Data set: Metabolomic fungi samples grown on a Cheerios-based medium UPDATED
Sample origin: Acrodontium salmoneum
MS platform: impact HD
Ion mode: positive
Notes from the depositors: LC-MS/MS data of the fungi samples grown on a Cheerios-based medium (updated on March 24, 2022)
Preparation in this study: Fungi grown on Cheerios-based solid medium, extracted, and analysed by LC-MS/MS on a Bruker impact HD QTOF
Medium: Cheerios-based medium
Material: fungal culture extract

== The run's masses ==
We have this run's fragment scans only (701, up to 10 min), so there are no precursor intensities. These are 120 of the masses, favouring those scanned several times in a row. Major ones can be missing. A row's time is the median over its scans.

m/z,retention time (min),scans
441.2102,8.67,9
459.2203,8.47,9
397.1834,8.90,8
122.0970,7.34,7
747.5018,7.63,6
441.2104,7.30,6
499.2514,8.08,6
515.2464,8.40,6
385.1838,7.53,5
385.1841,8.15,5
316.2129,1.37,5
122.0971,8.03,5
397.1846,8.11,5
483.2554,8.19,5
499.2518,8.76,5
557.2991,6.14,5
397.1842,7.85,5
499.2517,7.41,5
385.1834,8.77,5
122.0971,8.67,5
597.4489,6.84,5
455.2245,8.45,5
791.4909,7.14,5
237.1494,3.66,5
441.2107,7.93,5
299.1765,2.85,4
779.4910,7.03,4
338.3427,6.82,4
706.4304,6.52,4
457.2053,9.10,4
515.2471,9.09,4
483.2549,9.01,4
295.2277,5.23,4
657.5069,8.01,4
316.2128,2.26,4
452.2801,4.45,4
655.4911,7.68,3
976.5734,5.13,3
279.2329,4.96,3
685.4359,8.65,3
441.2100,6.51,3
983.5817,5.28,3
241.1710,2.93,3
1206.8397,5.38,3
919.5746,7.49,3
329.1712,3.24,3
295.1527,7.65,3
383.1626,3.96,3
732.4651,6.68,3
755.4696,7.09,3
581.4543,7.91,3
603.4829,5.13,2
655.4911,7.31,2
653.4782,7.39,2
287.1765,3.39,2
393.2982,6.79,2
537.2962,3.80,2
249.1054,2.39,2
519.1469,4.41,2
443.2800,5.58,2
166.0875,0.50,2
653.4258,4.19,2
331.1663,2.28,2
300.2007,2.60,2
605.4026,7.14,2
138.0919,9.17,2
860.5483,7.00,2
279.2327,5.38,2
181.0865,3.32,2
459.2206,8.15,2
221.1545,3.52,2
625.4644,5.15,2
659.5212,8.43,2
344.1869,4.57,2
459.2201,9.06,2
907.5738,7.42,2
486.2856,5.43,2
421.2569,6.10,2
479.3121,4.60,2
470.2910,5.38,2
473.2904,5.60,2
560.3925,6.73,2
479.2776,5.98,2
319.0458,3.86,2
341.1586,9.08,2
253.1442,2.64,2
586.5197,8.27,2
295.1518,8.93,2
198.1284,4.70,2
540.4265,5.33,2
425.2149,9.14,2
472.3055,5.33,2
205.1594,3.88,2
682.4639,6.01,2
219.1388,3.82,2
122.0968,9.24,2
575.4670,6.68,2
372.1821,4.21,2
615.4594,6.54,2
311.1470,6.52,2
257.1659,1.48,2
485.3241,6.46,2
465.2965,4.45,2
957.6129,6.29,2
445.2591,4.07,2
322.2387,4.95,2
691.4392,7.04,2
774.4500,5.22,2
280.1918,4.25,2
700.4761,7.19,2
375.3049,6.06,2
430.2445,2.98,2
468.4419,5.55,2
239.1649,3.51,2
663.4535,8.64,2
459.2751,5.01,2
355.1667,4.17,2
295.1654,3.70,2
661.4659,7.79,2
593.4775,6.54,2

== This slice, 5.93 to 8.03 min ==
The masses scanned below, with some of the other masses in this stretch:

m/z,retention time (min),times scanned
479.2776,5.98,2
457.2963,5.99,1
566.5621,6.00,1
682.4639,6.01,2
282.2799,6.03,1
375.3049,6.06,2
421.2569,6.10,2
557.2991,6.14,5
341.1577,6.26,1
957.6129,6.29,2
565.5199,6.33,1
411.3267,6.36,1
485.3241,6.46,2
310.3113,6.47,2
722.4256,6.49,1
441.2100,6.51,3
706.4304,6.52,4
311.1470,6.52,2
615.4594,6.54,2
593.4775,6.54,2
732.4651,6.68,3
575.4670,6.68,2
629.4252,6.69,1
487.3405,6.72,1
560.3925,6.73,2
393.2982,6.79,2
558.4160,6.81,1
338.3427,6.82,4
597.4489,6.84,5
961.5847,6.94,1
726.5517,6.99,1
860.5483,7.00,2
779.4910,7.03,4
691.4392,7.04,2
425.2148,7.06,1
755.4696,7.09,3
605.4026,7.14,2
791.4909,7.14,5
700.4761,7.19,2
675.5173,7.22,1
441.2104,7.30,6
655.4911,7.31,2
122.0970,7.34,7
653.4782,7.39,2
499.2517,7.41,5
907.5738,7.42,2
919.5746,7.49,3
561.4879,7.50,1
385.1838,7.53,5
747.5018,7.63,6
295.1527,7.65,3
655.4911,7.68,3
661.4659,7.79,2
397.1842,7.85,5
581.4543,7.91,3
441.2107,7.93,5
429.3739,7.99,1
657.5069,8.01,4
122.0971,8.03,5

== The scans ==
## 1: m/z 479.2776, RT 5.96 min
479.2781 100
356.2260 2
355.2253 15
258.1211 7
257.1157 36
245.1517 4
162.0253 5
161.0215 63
Ion formula probably C28H40NaO5+. Confidence 0.61.
Ranked candidates for C28H40O5 [M+Na]+:
Aszonapyrone A, C=C1CCC2C(C)(CCC3C(C)(C)C(OC(C)=O)CCC32C)C1Cc1c(O)cc(C)oc1=O: 0.40
Sartorypyrone A, C=C1CCC(OC(C)=O)C(C)(C)C1CCC(C)=CCCC(C)=CCc1c(O)cc(C)oc1=O: 0.06
Chevalone C, CC(=O)OC1CCC2(C)C(CCC3(C)C4Cc5c(oc(C)cc5=O)OC4(C)CCC32)C1(C)C: 0.04
something else: 0.50
Assigned peaks:
479.2781 = C28H40NaO5+ precursor
355.2253 = C21H32NaO3+
257.1157 = C14H18NaO3+
245.1517 = C14H22NaO2+
161.0215 = C7H6NaO3+

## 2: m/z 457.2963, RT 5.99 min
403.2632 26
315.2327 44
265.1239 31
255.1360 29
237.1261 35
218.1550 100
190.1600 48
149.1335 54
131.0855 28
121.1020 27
Composition C28H41O5+; not identified further. Confidence 0.97.
Ranked candidates:
Ambruticin, CCC1OC(C(C)=CC(C)C=CC2C(C)C2C=CC2OC(CC(=O)O)CC(O)C2O)CC=C1C as [M+H-H2O]+: 0.05
CC1=C(C)C(=O)OC(C(C)C2CCC3C4CC5OC56C(O)CCC(=O)C6(C)C4CCC23C)C1 as [M+H]+: 0.04
Tolypodiol, COC(=O)c1ccc2c(c1)CC1C(C)(CCC3C1(C)CC(O)C1C(C)(C)CCC(O)C13C)O2 as [M+H]+: 0.03
something else: 0.88
Assigned peaks:
403.2632 = C28H35O2+
315.2327 = C21H31O2+
149.1335 = C11H17+
131.0855 = C10H11+
121.1020 = C9H13+

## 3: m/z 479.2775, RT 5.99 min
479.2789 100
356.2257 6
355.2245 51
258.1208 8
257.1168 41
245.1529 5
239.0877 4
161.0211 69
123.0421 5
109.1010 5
Ion formula probably C28H40NaO5+. Confidence 0.61.
Ranked candidates for C28H40O5 [M+Na]+:
Aszonapyrone A, C=C1CCC2C(C)(CCC3C(C)(C)C(OC(C)=O)CCC32C)C1Cc1c(O)cc(C)oc1=O: 0.40
Sartorypyrone A, C=C1CCC(OC(C)=O)C(C)(C)C1CCC(C)=CCCC(C)=CCc1c(O)cc(C)oc1=O: 0.06
Chevalone C, CC(=O)OC1CCC2(C)C(CCC3(C)C4Cc5c(oc(C)cc5=O)OC4(C)CCC32)C1(C)C: 0.04
something else: 0.50
Assigned peaks:
479.2789 = C28H40NaO5+ precursor
355.2245 = C21H32NaO3+
257.1168 = C14H18NaO3+
245.1529 = C14H22NaO2+
161.0211 = C7H6NaO3+
109.1010 = C8H13+

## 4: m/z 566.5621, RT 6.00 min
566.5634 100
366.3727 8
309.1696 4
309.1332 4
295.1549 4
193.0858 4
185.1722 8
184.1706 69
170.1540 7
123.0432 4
Likely formula C35H71N3O2 ([M+H]+, ion C35H72N3O2+). Confidence 0.80. Class: Fatty Acyls. A better scan would help confirm this.
Ranked candidates for C35H71N3O2 [M+H]+:
CCCCCCCCCCCCCCCCCCCC(=O)NCCCCNCCCNC(=O)CCCCCCC (in silico): 0.10
something else: 0.90
Assigned peaks:
566.5634 = C35H72N3O2+ precursor
184.1706 = C11H22NO+
170.1540 = C10H20NO+

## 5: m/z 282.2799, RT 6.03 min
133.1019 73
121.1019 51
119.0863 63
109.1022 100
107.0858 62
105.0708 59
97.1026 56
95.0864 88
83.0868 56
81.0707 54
Composition C18H36NO+; not identified further. Confidence 0.95.
Assigned peaks:
133.1019 = C10H13+
121.1019 = C9H13+
119.0863 = C9H11+
109.1022 = C8H13+
107.0858 = C8H11+
105.0708 = C8H9+
97.1026 = C7H13+
95.0864 = C7H11+
83.0868 = C6H11+
81.0707 = C6H9+

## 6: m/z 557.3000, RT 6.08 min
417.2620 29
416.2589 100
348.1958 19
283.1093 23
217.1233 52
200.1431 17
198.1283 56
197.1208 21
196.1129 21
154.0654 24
Unknown.

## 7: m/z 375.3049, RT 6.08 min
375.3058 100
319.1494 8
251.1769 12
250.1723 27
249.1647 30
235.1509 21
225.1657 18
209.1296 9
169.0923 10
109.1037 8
Ion formula probably C28H39+. A better scan would help confirm this.

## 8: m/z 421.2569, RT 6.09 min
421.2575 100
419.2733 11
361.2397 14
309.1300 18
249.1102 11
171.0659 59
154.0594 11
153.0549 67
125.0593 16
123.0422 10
Ion formula probably C22H38NaO6+. Confidence 0.66.
Assigned peaks:
421.2575 = C22H38NaO6+ precursor
361.2397 = C22H33O4+
249.1102 = C12H18NaO4+
171.0659 = C8H11O4+
153.0549 = C8H9O3+
125.0593 = C7H9O2+

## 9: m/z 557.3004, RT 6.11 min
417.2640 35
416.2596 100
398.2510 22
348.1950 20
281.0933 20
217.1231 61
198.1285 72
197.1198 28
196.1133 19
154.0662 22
No confident match or formula.

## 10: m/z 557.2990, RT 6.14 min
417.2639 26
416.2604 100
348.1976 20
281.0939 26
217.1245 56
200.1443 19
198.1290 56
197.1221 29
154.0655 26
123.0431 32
Unknown.

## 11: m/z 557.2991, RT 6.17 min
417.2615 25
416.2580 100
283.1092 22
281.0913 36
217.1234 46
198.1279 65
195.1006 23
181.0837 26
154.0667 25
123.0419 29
No annotation.

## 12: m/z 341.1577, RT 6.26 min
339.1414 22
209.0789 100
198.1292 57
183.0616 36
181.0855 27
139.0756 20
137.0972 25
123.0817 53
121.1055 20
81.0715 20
Ion formula probably C15H26NaO7+. This spectrum alone may not be enough to confirm it. Confidence 0.62.
Assigned peaks:
209.0789 = C9H14NaO4+
139.0756 = C8H11O2+
137.0972 = C9H13O+

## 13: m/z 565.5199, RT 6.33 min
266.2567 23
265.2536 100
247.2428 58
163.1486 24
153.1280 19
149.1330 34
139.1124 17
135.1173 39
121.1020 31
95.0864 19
Composition C36H69O4+; not identified further. Confidence 1.00. Class: Fatty Acyls.
Assigned peaks:
265.2536 = C18H33O+
247.2428 = C18H31+
163.1486 = C12H19+
153.1280 = C10H17O+
149.1330 = C11H17+
139.1124 = C9H15O+
135.1173 = C10H15+
121.1020 = C9H13+
95.0864 = C7H11+

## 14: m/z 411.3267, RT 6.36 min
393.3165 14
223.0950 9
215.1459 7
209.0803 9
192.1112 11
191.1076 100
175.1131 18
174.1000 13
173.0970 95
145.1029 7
Likely formula C28H42O2 ([M+H]+, ion C28H43O2+). Confidence 0.95. Class: Steroids and steroid derivatives.
Ranked candidates:
C=C(CCC(C)C1CCC2C3=C(CCC21C)C1(C)CCC(O)CC1=CC3=O)C(C)C as [M+H]+ (in silico): 0.18
Ergosterol peroxide, CC(C)C(C)C=CC(C)C1CCC2C1(C)CCC1C23C=CC2(CC(O)CCC12C)OO3 as [M+H-H2O]+: 0.13
something else: 0.69
Assigned peaks:
393.3165 = C28H41O+
191.1076 = C12H15O2+
175.1131 = C12H15O+
173.0970 = C12H13O+

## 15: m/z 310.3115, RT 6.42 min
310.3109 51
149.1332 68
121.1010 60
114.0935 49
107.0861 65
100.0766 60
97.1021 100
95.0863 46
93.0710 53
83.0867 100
Likely formula C20H39NO ([M+H]+, ion C20H40NO+). Confidence 0.78.
Assigned peaks:
310.3109 = C20H40NO+ precursor
149.1332 = C11H17+
121.1010 = C9H13+
107.0861 = C8H11+
100.0766 = C5H10NO+
97.1021 = C7H13+
95.0863 = C7H11+
93.0710 = C7H9+
83.0867 = C6H11+

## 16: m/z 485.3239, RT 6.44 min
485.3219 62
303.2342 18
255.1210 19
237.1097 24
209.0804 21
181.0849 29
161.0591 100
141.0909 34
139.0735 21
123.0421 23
Unknown.

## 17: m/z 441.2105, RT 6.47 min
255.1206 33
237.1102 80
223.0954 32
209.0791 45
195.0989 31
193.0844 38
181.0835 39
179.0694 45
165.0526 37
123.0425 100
Likely formula C20H34O9 ([M+Na]+, ion C20H34NaO9+). A better scan would help confirm this. Confidence 0.81.
Assigned peaks:
255.1206 = C11H20NaO5+
237.1102 = C11H18NaO4+
223.0954 = C10H16NaO4+
209.0791 = C9H14NaO4+
193.0844 = C9H14NaO3+
181.0835 = C8H14NaO3+
179.0694 = C8H12NaO3+
165.0526 = C7H10NaO3+

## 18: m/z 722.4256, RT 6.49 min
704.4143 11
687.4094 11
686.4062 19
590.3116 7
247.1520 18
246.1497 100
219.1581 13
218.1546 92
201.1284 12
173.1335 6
Ion formula probably C38H56N7O7+. Confidence 0.81.
Assigned peaks:
704.4143 = C38H54N7O6+
686.4062 = C38H52N7O5+
246.1497 = C15H20NO2+
218.1546 = C14H20NO+
201.1284 = C14H17O+
173.1335 = C13H17+

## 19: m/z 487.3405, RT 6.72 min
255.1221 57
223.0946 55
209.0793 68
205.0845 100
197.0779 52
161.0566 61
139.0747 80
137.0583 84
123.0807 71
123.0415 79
Unassigned.

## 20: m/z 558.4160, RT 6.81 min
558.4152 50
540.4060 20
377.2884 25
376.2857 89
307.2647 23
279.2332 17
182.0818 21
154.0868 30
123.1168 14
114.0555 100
Ion formula probably C34H56NO5+. Confidence 0.55.
Assigned peaks:
558.4152 = C34H56NO5+ precursor
540.4060 = C34H54NO4+
376.2857 = C23H38NO3+
307.2647 = C20H35O2+
279.2332 = C18H31O2+
182.0818 = C9H12NO3+
154.0868 = C8H12NO2+
123.1168 = C9H15+
114.0555 = C5H8NO2+

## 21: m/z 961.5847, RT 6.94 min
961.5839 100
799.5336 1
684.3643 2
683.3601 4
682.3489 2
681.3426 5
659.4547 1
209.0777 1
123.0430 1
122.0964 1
Mass differences fit C6H10O5 to 799.5336. Small ions: 122.0964 C8H12N+.

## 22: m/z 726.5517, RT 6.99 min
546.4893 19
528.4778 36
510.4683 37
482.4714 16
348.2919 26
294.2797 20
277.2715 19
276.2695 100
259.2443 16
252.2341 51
[M+H]+ of HexCer 35:3;O3, C41H75NO9. Confidence 0.90.
Assigned peaks:
546.4893 = C35H64NO3+
348.2919 = C22H38NO2+
294.2797 = C19H36NO+
276.2695 = C19H34N+
259.2443 = C19H31+
252.2341 = C16H30NO+

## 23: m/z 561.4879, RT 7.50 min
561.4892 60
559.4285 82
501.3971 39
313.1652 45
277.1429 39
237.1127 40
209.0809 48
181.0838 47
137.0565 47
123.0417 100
Ion formula probably C36H65O4+. A better scan would help confirm this.

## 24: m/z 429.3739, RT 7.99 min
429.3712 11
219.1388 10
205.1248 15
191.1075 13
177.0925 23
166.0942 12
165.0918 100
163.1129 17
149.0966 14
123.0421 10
Composition C29H49O2+; not identified further. Confidence 0.98.
Ranked candidates for C29H48O2 [M+H]+:
Cc1c(C)c2c(c(C)c1O)CCC(C)(C=CCC(C)CCCC(C)CCCC(C)C)O2: 0.26
something else: 0.74
Assigned peaks:
429.3712 = C29H49O2+ precursor
219.1388 = C14H19O2+
191.1075 = C12H15O2+
177.0925 = C11H13O2+
165.0918 = C10H13O2+
163.1129 = C11H15O+
149.0966 = C10H13O+

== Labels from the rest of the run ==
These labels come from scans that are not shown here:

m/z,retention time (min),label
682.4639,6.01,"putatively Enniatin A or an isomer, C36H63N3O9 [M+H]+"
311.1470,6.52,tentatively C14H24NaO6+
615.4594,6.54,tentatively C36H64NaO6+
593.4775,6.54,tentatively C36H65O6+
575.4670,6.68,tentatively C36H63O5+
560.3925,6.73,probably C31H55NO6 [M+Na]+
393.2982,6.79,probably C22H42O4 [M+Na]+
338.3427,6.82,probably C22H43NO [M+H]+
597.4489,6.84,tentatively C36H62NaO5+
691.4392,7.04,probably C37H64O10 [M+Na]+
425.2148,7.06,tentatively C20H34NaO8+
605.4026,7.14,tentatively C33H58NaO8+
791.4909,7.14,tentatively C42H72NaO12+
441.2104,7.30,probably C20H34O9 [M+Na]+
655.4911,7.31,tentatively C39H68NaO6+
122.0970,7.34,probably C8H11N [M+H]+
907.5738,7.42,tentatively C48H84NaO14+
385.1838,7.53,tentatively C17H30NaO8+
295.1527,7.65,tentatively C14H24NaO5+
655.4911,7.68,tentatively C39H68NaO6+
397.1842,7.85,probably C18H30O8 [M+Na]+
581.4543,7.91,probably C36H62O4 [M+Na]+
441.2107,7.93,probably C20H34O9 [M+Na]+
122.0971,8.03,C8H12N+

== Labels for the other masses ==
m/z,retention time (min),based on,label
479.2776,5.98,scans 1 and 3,tentatively C28H40NaO5+
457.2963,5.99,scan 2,C28H41O5+
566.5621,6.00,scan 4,probably C35H71N3O2 [M+H]+
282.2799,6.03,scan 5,C18H36NO+
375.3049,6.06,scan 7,tentatively C28H39+
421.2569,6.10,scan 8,tentatively C22H38NaO6+
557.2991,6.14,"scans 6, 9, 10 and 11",unknown
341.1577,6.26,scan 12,tentatively C15H26NaO7+
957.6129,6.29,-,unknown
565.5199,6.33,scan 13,C36H69O4+
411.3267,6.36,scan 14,probably C28H42O2 [M+H]+
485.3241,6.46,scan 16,unknown
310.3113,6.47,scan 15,probably C20H39NO [M+H]+
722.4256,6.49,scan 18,tentatively C38H56N7O7+
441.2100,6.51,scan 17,probably C20H34O9 [M+Na]+
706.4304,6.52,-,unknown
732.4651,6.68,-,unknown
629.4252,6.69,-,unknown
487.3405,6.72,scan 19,unknown
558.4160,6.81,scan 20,tentatively C34H56NO5+
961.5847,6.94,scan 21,unknown
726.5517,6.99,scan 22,"HexCer 35:3;O3, C41H75NO9 [M+H]+"
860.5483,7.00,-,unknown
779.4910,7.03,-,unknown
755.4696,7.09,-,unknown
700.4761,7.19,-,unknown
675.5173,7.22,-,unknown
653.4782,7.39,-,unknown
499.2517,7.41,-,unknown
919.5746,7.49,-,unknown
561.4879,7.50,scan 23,tentatively C36H65O4+
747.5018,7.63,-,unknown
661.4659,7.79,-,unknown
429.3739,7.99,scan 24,C29H49O2+
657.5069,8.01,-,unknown